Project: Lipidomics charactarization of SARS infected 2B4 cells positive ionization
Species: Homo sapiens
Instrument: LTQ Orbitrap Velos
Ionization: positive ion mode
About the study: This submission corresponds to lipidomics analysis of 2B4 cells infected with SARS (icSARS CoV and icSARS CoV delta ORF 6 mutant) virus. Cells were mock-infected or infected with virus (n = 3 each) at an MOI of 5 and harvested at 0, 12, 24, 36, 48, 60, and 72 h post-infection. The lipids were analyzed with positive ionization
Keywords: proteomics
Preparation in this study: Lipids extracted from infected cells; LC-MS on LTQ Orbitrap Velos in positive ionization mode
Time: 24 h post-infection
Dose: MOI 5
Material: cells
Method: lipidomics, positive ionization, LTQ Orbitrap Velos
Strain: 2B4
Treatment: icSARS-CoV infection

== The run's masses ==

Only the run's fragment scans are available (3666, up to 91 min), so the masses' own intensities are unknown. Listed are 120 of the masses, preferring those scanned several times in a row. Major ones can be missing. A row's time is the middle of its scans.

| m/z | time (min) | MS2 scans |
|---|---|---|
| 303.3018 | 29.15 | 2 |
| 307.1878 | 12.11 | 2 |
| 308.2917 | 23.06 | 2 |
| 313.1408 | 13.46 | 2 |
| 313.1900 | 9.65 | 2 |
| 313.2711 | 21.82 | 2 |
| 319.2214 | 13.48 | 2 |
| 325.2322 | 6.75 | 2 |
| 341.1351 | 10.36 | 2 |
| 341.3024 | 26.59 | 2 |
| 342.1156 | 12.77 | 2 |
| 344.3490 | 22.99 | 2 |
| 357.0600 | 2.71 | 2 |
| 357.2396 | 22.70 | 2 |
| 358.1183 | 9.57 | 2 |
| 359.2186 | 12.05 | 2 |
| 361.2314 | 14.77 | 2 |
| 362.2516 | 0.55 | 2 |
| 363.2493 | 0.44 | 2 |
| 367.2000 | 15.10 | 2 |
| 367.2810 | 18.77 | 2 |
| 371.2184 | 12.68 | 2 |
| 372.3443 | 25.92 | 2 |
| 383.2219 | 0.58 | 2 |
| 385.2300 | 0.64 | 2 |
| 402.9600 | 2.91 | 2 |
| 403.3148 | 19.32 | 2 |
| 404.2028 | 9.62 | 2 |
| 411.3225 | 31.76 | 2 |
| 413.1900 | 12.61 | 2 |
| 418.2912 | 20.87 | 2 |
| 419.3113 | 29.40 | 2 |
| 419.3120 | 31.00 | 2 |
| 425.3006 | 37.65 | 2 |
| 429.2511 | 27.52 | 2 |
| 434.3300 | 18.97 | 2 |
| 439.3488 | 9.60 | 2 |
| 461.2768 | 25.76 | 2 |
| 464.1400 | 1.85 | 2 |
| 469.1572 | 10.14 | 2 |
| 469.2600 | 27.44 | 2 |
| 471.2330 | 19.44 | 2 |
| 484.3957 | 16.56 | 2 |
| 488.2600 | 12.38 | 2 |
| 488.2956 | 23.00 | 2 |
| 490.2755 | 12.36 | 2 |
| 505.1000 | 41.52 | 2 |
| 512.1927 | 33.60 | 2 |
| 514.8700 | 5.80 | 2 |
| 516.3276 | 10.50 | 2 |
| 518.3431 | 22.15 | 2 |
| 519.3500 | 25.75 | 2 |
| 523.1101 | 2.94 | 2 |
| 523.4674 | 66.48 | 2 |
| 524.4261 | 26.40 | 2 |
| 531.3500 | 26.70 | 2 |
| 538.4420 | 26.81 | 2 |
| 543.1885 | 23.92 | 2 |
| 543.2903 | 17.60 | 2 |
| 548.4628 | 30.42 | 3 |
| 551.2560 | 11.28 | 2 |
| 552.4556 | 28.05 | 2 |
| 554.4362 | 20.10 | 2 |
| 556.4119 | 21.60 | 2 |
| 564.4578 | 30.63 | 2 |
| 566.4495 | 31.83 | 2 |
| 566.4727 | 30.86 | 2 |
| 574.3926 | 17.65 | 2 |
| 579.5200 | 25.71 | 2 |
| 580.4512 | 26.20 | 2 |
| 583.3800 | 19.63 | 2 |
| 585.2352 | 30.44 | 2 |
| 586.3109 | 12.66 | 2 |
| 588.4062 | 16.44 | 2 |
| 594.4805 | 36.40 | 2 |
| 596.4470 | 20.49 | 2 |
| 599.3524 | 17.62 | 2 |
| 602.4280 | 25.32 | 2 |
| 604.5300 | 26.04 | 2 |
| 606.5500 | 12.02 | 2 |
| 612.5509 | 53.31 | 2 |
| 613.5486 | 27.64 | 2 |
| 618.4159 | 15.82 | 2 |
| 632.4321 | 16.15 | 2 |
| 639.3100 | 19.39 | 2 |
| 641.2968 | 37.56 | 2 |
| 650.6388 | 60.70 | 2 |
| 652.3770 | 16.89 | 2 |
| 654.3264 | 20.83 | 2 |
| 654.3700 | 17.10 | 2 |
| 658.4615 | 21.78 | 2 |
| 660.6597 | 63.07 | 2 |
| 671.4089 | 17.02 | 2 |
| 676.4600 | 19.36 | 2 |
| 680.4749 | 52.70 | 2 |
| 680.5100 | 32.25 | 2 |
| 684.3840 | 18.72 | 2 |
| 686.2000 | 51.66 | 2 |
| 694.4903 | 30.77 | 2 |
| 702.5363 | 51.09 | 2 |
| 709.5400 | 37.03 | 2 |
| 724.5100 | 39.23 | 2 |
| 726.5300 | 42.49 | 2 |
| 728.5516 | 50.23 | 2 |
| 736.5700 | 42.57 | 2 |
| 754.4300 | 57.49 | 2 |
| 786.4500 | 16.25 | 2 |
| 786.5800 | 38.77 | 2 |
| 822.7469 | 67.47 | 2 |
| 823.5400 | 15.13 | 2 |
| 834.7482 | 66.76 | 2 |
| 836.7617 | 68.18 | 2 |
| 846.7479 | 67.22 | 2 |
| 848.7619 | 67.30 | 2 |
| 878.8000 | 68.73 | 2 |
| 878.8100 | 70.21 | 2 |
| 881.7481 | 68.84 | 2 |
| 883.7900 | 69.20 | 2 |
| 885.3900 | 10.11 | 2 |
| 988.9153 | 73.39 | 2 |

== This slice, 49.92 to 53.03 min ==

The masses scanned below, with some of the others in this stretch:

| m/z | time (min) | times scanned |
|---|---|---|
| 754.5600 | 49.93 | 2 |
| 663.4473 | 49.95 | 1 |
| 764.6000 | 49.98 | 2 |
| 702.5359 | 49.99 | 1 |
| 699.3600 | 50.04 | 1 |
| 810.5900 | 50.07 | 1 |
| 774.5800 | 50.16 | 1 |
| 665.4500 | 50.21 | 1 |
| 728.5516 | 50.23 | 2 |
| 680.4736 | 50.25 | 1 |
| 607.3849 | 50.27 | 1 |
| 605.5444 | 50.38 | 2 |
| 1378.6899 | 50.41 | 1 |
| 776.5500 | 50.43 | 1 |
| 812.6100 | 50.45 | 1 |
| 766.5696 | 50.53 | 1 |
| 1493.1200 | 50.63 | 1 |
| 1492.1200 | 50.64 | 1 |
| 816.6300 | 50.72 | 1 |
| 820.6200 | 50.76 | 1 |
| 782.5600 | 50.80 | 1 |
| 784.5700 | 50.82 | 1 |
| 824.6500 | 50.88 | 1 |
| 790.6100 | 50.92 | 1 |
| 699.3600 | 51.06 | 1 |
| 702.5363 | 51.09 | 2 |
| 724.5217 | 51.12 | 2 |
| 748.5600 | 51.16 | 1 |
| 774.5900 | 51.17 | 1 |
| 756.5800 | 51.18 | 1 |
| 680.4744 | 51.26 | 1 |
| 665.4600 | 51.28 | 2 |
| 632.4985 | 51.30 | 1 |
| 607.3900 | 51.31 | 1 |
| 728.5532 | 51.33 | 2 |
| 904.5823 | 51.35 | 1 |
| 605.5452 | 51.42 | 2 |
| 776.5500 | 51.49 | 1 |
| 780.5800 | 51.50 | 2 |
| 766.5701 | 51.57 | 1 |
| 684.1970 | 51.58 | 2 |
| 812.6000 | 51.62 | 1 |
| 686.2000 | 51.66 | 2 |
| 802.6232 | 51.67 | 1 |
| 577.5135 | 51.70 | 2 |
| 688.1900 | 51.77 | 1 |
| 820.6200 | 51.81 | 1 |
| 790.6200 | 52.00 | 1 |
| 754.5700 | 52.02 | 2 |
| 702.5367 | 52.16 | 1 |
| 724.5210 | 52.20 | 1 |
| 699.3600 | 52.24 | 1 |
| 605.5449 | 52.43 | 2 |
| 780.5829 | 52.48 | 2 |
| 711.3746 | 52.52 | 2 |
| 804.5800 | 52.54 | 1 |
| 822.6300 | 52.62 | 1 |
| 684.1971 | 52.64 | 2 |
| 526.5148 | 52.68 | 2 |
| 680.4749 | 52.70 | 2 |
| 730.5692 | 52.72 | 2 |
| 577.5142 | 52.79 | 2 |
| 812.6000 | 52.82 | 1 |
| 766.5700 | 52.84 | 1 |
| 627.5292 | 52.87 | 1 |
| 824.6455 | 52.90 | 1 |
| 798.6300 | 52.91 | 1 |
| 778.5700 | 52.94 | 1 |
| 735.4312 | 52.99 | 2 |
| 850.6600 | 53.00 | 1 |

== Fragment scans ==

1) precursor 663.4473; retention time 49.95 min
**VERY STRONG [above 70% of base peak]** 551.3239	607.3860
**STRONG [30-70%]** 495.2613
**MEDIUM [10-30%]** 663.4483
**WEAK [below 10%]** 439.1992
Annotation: Tentatively Tris(2,4-di-tert-butylphenyl)phosphate, CC(C)(C)c1ccc(OP(=O)(Oc2ccc(C(C)(C)C)cc2C(C)(C)C)Oc2ccc(C(C)(C)C)cc2C(C)(C)C)c(C(C)(C)C)c1 (C42H63O4P, [M+H]+). (p = 0.50). Class: Organic phosphoric acids and derivatives.
Chance of each structure for C42H63O4P [M+H]+:
Tris(2,4-di-tert-butylphenyl)phosphate, CC(C)(C)c1ccc(OP(=O)(Oc2ccc(C(C)(C)C)cc2C(C)(C)C)Oc2ccc(C(C)(C)C)cc2C(C)(C)C)c(C(C)(C)C)c1 (0.50)
other (0.50)
Peak formulas, by exact mass:
m/z 663.4483 C42H64O4P+ (precursor)
m/z 607.3860 C38H56O4P+ loss of C4H8
m/z 551.3239 C34H48O4P+ loss of C8H16
m/z 495.2613 C30H40O4P+ loss of C12H24

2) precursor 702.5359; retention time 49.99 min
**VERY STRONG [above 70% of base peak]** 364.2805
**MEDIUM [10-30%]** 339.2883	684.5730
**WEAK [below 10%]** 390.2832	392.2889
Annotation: Tentative composition C39H77NO7P+. (p = 0.82). Class: Glycerophospholipids.
Peak formulas, by exact mass:
m/z 392.2889 C20H43NO4P+
m/z 364.2805 C22H38NO3+
m/z 339.2883 C24H37N+•

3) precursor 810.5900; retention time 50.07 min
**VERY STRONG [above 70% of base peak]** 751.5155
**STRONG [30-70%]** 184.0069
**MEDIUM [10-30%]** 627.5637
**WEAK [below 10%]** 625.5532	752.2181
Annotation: Tentatively the lipid PC 36:1 (C44H86NO8P, [M+Na]+). (p = 0.55).
Peak formulas, by exact mass:
m/z 751.5155 C41H77NaO8P+ loss of C3H9N

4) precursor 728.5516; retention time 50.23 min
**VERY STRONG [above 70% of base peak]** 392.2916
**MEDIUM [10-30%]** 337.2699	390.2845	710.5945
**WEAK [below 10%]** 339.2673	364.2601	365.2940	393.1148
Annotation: Tentative composition C41H79NO7P+. This scan alone may not settle the call. (p = 0.67).
Peak formulas, by exact mass:
m/z 392.2916 C27H38NO+
m/z 364.2601 C25H34NO+
m/z 337.2699 C21H37O3+

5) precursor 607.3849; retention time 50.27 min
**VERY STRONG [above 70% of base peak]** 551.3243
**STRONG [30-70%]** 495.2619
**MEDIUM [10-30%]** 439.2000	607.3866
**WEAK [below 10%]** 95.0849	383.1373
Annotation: Ion C38H56O4P+, likely [M+H]+ of C38H55O4P; structure open. (p = 0.84).
Chance of each structure for C38H55O4P [M+H]+:
CC(C)(C)c1ccc(OP(=O)(Oc2ccc(C(C)(C)C)cc2C(C)(C)C)Oc2ccc(C(C)(C)C)cc2C(C)(C)C)cc1 (in silico) (0.16)
(2-tert-butylphenyl) bis(2,4-ditert-butylphenyl) phosphate, CC(C)(C)c1ccc(OP(=O)(Oc2ccccc2C(C)(C)C)Oc2ccc(C(C)(C)C)cc2C(C)(C)C)c(C(C)(C)C)c1 (0.04)
other (0.80)
Peak formulas, by exact mass:
m/z 607.3866 C38H56O4P+ (precursor)
m/z 551.3243 C34H48O4P+ loss of C4H8
m/z 495.2619 C30H40O4P+ loss of C8H16
m/z 439.2000 C26H32O4P+ loss of C12H24

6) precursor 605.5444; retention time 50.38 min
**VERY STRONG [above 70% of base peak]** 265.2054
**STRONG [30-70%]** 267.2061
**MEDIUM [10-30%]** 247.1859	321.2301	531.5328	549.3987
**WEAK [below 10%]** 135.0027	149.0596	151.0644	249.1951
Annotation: Composition C39H73O4+; not identified further. This scan alone may not settle the call.

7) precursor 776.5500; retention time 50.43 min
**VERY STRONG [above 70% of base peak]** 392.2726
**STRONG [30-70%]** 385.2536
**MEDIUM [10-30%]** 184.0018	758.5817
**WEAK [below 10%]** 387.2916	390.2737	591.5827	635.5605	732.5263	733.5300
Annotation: Tentative composition C45H79NO7P+. This scan alone may not settle the call.

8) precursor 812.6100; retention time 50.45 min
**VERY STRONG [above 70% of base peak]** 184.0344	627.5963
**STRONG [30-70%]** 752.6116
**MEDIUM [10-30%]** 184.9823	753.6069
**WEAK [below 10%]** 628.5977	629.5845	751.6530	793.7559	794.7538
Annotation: Tentative composition C46H87NO8P+. This scan alone may not settle the call. (p = 0.77).
Peak formulas, by exact mass:
m/z 753.6069 C45H86O6P+ loss of CHNO2
m/z 184.9823 C3H6O7P+
m/z 184.0344 C8H8O5+•

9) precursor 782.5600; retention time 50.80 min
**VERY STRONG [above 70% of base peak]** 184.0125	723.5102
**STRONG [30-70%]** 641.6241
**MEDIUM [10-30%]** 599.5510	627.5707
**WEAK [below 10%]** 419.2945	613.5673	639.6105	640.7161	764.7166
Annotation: Tentatively the lipid PC 34:1 (C42H82NO8P, [M+Na]+). (p = 0.55).
Peak formulas, by exact mass:
m/z 184.0125 C5H8NNaO3P+

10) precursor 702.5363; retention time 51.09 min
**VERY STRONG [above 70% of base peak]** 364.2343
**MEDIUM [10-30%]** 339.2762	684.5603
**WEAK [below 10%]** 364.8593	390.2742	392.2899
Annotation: Tentative composition C39H77NO7P+. This scan alone may not settle the call. (p = 0.79).
Peak formulas, by exact mass:
m/z 392.2899 C20H43NO4P+

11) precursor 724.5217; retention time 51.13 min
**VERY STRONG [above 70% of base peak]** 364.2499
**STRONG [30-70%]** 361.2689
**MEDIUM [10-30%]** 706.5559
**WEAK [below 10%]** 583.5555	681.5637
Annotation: Probably PE O-34:2, C39H76NO7P, as [M+Na]+. Another ion of the same compound would help confirm this. (p = 0.83).
Peak formulas, by exact mass:
m/z 361.2689 C21H38NaO3+

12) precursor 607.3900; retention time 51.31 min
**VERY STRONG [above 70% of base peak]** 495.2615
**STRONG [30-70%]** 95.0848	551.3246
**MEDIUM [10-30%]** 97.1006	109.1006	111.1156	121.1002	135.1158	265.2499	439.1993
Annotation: Ion C38H56O4P+, likely [M+H]+ of C38H55O4P; structure open. (p = 0.80).
Chance of each structure for C38H55O4P [M+H]+:
CC(C)(C)c1ccc(OP(=O)(Oc2ccc(C(C)(C)C)cc2C(C)(C)C)Oc2ccc(C(C)(C)C)cc2C(C)(C)C)cc1 (in silico) (0.15)
(2-tert-butylphenyl) bis(2,4-ditert-butylphenyl) phosphate, CC(C)(C)c1ccc(OP(=O)(Oc2ccccc2C(C)(C)C)Oc2ccc(C(C)(C)C)cc2C(C)(C)C)c(C(C)(C)C)c1 (0.06)
other (0.79)
Peak formulas, by exact mass:
m/z 551.3246 C34H48O4P+ loss of C4H8
m/z 495.2615 C30H40O4P+ loss of C8H16
m/z 439.1993 C26H32O4P+ loss of C12H24
m/z 265.2499 C18H33O+
m/z 135.1158 C10H15+
m/z 121.1002 C9H13+
m/z 111.1156 C8H15+
m/z 109.1006 C8H13+
m/z 97.1006 C7H13+
m/z 95.0848 C7H11+

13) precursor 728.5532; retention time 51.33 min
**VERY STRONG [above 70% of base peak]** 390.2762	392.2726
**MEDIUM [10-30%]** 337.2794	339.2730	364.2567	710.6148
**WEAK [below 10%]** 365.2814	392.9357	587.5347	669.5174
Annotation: Tentative composition C41H79NO7P+.

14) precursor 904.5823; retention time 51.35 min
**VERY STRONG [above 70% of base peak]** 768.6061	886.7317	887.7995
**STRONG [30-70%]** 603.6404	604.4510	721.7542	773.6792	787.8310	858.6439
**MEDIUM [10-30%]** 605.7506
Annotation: Tentative composition C47H87NO13P+. Much of the strong signal is not assigned to this ion.

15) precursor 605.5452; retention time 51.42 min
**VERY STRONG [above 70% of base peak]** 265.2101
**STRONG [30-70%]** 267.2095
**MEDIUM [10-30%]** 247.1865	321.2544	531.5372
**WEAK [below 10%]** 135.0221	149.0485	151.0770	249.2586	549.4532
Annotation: Composition C39H73O4+; not identified further. This scan alone may not settle the call.

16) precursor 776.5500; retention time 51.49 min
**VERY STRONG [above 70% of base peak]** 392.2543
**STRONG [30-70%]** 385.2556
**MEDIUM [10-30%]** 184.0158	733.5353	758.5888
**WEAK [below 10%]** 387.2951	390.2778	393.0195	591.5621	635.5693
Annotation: Tentative composition C45H79NO7P+. This scan alone may not settle the call. (p = 0.75).
Peak formulas, by exact mass:
m/z 733.5353 C43H76NO6P+•
m/z 635.5693 C44H75O2+ loss of CH4NO5P
m/z 390.2778 C27H36NO+

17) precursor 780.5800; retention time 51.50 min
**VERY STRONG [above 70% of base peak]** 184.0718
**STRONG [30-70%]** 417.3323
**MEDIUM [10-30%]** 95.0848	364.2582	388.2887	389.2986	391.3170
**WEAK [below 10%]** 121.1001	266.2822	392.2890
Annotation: Low-mass fragments fit 121.1001 C9H13+, 95.0848 C7H11+. No formula scored well. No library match.

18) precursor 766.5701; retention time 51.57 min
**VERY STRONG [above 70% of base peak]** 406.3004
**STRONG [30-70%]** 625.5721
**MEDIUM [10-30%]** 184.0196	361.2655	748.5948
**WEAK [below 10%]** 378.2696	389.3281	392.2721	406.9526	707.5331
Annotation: Tentative composition C44H81NO7P+. This scan alone may not settle the call.

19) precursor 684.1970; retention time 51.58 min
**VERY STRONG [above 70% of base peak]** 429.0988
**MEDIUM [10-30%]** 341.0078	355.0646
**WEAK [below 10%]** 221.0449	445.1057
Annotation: Reads as siloxane background ion. This scan alone may not settle the call. (p = 0.93)

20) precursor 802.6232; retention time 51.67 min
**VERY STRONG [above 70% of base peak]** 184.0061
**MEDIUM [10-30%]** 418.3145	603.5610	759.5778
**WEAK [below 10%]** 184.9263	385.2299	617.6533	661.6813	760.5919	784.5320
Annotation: Tentative composition C45H89NO8P+. This scan alone may not settle the call. (p = 0.63).
Peak formulas, by exact mass:
m/z 617.6533 C43H85O+ loss of C2H4NO7P

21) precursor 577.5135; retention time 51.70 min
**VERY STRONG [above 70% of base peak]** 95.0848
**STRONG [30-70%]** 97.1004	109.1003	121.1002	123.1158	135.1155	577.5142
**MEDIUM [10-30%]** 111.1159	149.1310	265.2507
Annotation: Composition C37H69O4+; not identified further. (p = 1.00). Class: Glycerolipids.
Peak formulas, by exact mass:
m/z 577.5142 C37H69O4+ (precursor)
m/z 265.2507 C18H33O+
m/z 149.1310 C11H17+
m/z 135.1155 C10H15+
m/z 123.1158 C9H15+
m/z 121.1002 C9H13+
m/z 111.1159 C8H15+
m/z 109.1003 C8H13+
m/z 97.1004 C7H13+
m/z 95.0848 C7H11+

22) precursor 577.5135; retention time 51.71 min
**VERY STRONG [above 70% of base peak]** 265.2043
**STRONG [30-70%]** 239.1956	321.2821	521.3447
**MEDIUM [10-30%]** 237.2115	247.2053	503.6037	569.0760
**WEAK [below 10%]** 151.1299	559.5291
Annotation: Composition C37H69O4+; not identified further. This scan alone may not settle the call.

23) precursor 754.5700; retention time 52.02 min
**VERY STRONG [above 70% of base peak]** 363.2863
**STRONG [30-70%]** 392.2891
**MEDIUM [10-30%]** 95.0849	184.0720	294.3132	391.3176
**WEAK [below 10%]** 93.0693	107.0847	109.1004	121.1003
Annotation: Composition C43H81NO7P+; not identified further. (p = 1.00). Class: Glycerophospholipids.
Peak formulas, by exact mass:
m/z 392.2891 C20H43NO4P+
m/z 391.3176 C25H43O3+
m/z 363.2863 C23H39O3+
m/z 294.3132 C20H40N+
m/z 184.0720 C5H15NO4P+
m/z 121.1003 C9H13+
m/z 109.1004 C8H13+
m/z 107.0847 C8H11+
m/z 95.0849 C7H11+
m/z 93.0693 C7H9+

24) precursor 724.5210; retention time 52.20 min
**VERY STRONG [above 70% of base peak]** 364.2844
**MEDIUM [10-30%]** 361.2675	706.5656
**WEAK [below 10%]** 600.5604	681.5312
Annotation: Composition C41H75NO7P+; not identified further. This scan alone may not settle the call. (p = 0.98)

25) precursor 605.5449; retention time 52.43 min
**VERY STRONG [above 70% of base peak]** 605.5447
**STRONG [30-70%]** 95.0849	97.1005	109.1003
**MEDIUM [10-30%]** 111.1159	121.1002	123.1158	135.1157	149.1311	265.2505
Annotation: Ion C39H73O4+, likely [M+H-H2O]+ of C39H74O5; structure open. (p = 0.95).
Peak formulas, by exact mass:
m/z 605.5447 C39H73O4+ (precursor)
m/z 265.2505 C18H33O+
m/z 149.1311 C11H17+
m/z 135.1157 C10H15+
m/z 123.1158 C9H15+
m/z 121.1002 C9H13+
m/z 111.1159 C8H15+
m/z 109.1003 C8H13+
m/z 97.1005 C7H13+
m/z 95.0849 C7H11+

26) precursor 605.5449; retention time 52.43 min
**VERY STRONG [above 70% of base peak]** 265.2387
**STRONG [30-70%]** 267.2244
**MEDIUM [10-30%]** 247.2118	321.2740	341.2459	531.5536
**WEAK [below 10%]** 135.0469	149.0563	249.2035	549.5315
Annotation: Composition C39H73O4+; not identified further. This scan alone may not settle the call.

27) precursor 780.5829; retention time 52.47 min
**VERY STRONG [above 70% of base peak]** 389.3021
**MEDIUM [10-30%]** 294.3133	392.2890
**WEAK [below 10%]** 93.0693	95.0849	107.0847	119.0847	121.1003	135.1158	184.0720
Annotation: Composition C45H83NO7P+; not identified further. (p = 1.00).
Peak formulas, by exact mass:
m/z 392.2890 C20H43NO4P+
m/z 389.3021 C25H41O3+
m/z 294.3133 C20H40N+
m/z 184.0720 C5H15NO4P+
m/z 135.1158 C10H15+
m/z 121.1003 C9H13+
m/z 95.0849 C7H11+
m/z 93.0693 C7H9+

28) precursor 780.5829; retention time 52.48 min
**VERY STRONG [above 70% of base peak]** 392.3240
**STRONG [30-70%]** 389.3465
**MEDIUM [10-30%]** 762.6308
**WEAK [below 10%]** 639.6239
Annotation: Tentatively the lipid PE O-40:5 (C45H82NO7P, [M+H]+). (p = 0.56).
Peak formulas, by exact mass:
m/z 392.3240 C21H47NO3P+

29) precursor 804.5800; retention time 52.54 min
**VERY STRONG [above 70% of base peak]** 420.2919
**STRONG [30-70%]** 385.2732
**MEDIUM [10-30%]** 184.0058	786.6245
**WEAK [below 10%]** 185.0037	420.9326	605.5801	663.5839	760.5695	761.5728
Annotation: Tentative composition C47H83NO7P+.

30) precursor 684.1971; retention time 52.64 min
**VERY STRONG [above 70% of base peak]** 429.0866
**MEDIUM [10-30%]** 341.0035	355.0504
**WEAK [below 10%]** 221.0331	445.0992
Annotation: Reads as siloxane background ion. This scan alone may not settle the call. (p = 0.93)

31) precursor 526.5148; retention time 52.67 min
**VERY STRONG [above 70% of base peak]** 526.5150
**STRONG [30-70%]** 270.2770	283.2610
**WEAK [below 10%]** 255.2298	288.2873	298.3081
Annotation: Composition C33H68NO3+; not identified further. (p = 0.99).
Peak formulas, by exact mass:
m/z 526.5150 C33H68NO3+ (precursor)
m/z 298.3081 C19H40NO+
m/z 288.2873 C17H38NO2+
m/z 283.2610 C18H35O2+
m/z 270.2770 C17H36NO+
m/z 255.2298 C16H31O2+

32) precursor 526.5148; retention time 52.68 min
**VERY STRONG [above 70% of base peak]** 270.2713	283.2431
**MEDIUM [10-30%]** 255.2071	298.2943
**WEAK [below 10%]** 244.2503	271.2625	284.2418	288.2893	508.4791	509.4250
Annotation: Composition C33H68NO3+; not identified further. This scan alone may not settle the call.

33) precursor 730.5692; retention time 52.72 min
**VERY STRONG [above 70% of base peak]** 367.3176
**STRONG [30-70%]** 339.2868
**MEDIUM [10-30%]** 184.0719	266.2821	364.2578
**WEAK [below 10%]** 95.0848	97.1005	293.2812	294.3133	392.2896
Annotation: Composition C41H81NO7P+; not identified further. (p = 0.99). Class: Glycerophospholipids.
Peak formulas, by exact mass:
m/z 392.2896 C20H43NO4P+
m/z 367.3176 C23H43O3+
m/z 364.2578 C18H39NO4P+
m/z 339.2868 C21H39O3+
m/z 294.3133 C20H40N+
m/z 266.2821 C18H36N+
m/z 184.0719 C5H15NO4P+
m/z 95.0848 C7H11+

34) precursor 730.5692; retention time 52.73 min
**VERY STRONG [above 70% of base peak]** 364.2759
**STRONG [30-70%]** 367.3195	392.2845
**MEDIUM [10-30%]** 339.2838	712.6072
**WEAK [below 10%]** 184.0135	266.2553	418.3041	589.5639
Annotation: Composition C41H81NO7P+; not identified further. This scan alone may not settle the call.

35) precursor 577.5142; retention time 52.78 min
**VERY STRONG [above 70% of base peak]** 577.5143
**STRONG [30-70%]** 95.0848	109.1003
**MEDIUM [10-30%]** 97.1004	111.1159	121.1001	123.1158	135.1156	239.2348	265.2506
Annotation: Composition C37H69O4+; not identified further. (p = 1.00).
Peak formulas, by exact mass:
m/z 577.5143 C37H69O4+ (precursor)
m/z 265.2506 C18H33O+
m/z 239.2348 C16H31O+
m/z 135.1156 C10H15+
m/z 123.1158 C9H15+
m/z 121.1001 C9H13+
m/z 111.1159 C8H15+
m/z 109.1003 C8H13+
m/z 97.1004 C7H13+
m/z 95.0848 C7H11+

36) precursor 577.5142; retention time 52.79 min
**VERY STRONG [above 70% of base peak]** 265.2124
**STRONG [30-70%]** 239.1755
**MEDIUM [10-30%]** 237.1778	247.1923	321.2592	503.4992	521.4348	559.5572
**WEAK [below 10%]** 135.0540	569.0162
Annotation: Composition C37H69O4+; not identified further. This scan alone may not settle the call.

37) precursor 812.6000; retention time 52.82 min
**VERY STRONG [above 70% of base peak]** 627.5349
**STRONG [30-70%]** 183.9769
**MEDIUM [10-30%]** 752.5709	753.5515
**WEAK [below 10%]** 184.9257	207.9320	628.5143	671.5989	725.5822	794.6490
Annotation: Tentative composition C46H85NO8P+. The selected precursor is its M+2 isotope peak. (p = 0.65)

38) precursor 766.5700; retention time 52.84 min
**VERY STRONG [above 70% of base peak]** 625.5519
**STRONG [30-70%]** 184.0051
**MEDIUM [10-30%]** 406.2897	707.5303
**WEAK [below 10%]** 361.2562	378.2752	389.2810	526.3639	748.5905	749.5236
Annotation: Tentative composition C44H81NO7P+. (p = 0.62).
Peak formulas, by exact mass:
m/z 707.5303 C42H76O6P+ loss of C2H5NO
m/z 625.5519 C42H73O3+ loss of C2H8NO4P

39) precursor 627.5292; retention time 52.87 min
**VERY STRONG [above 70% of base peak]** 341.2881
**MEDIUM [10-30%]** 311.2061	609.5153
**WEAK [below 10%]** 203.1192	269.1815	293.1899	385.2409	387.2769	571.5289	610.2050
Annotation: Tentative composition C41H71O4+. Much of the strong signal is not assigned to this ion.

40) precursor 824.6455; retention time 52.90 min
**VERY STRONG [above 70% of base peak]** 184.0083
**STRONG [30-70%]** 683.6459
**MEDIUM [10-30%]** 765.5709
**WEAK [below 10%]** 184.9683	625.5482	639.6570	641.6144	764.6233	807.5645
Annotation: Tentative composition C48H91NO7P+. This scan alone may not settle the call.

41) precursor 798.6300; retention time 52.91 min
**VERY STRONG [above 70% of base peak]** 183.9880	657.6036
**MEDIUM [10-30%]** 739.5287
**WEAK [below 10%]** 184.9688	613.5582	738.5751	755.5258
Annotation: Tentative composition C46H89NO7P+.

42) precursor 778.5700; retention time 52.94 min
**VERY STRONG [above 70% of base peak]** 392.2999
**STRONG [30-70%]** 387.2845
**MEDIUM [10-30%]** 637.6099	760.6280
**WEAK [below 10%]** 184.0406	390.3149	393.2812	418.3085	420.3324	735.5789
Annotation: Composition C45H81NO7P+; not identified further.

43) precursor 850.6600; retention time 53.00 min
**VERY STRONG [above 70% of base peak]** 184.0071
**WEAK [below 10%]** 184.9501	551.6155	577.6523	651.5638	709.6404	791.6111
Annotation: Tentative composition C50H93NO7P+. This scan alone may not settle the call.

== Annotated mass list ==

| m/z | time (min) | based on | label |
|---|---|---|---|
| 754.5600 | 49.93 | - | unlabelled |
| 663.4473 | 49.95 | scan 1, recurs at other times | tentatively Tris(2,4-di-tert-butylphenyl)phosphate, C42H63O4P [M+H]+, usually a lab contaminant (perhaps background, or a peak's tail) |
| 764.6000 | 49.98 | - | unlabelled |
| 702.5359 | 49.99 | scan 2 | tentatively C39H77NO7P+ |
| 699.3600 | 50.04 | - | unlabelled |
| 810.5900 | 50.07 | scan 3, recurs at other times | tentatively PC 36:1, C44H86NO8P [M+Na]+ (perhaps background, or a peak's tail) |
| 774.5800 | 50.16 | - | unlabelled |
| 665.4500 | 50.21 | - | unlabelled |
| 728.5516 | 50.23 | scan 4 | tentatively C41H79NO7P+ |
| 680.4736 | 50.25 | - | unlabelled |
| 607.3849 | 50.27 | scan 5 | probably C38H55O4P [M+H]+ |
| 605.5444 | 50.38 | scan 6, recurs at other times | probably C39H73O4+ (perhaps background, or a peak's tail) |
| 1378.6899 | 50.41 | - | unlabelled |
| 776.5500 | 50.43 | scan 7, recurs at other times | tentatively C45H79NO7P+ (perhaps background, or a peak's tail) |
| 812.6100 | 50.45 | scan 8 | tentatively C46H87NO8P+ |
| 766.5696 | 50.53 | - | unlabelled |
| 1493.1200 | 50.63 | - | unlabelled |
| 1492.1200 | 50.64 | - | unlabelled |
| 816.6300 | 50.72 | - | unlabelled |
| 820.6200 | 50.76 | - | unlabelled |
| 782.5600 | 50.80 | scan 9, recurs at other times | tentatively PC 34:1, C42H82NO8P [M+Na]+ (perhaps background, or a peak's tail) |
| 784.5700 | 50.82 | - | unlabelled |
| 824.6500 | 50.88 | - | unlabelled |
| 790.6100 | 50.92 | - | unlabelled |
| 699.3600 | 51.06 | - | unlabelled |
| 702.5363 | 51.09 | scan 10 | tentatively C39H77NO7P+ |
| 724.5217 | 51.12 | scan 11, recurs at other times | likely PE O-34:2, C39H76NO7P [M+Na]+ (perhaps background, or a peak's tail) |
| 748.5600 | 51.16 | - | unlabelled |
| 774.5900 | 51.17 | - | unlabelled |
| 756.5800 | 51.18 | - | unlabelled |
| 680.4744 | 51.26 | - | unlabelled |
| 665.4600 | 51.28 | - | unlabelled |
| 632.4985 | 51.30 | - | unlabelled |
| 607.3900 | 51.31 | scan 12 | probably C38H55O4P [M+H]+ |
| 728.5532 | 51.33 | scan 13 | tentatively C41H79NO7P+ |
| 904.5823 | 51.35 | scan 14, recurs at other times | tentatively C47H87NO13P+ (the spectrum may be mixed) (perhaps background, or a peak's tail) |
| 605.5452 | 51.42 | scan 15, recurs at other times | probably C39H73O4+ (perhaps background, or a peak's tail) |
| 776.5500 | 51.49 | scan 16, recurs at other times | tentatively C45H79NO7P+ (perhaps background, or a peak's tail) |
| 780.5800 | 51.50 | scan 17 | unlabelled |
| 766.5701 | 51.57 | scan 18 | tentatively C44H81NO7P+ |
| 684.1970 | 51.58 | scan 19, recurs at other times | probably a siloxane background ion (perhaps background, or a peak's tail) |
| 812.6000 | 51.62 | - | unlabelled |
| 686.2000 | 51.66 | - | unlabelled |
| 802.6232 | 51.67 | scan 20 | tentatively C45H89NO8P+ |
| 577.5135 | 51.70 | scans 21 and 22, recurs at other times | C37H69O4+ (perhaps background, or a peak's tail) |
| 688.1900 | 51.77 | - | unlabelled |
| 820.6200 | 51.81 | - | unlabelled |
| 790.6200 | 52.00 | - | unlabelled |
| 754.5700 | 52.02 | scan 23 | C43H81NO7P+ |
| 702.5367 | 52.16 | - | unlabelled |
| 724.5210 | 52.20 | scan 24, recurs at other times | probably C41H75NO7P+ (perhaps background, or a peak's tail) |
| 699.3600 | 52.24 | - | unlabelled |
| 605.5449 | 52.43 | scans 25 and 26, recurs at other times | probably C39H74O5 [M+H-H2O]+ (perhaps background, or a peak's tail) |
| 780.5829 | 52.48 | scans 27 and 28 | tentatively PE O-40:5, C45H82NO7P [M+H]+ |
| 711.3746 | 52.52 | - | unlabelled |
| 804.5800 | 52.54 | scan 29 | tentatively C47H83NO7P+ |
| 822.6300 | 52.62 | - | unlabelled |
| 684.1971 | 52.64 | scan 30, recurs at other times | probably a siloxane background ion (perhaps background, or a peak's tail) |
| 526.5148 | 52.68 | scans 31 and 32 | C33H68NO3+ |
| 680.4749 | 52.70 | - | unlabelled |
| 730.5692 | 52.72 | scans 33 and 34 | C41H81NO7P+ |
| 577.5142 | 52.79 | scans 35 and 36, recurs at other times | C37H69O4+ (perhaps background, or a peak's tail) |
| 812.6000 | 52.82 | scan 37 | perhaps an isotope peak of C46H85NO8P+ |
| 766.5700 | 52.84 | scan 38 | tentatively C44H81NO7P+ |
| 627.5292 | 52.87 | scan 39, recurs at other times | tentatively C41H71O4+ (the spectrum may be mixed) (perhaps background, or a peak's tail) |
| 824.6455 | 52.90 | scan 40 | tentatively C48H91NO7P+ |
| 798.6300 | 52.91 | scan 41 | tentatively C46H89NO7P+ |
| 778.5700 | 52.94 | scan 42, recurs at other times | probably C45H81NO7P+ (perhaps background, or a peak's tail) |
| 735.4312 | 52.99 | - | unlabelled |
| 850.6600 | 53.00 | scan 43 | tentatively C50H93NO7P+ |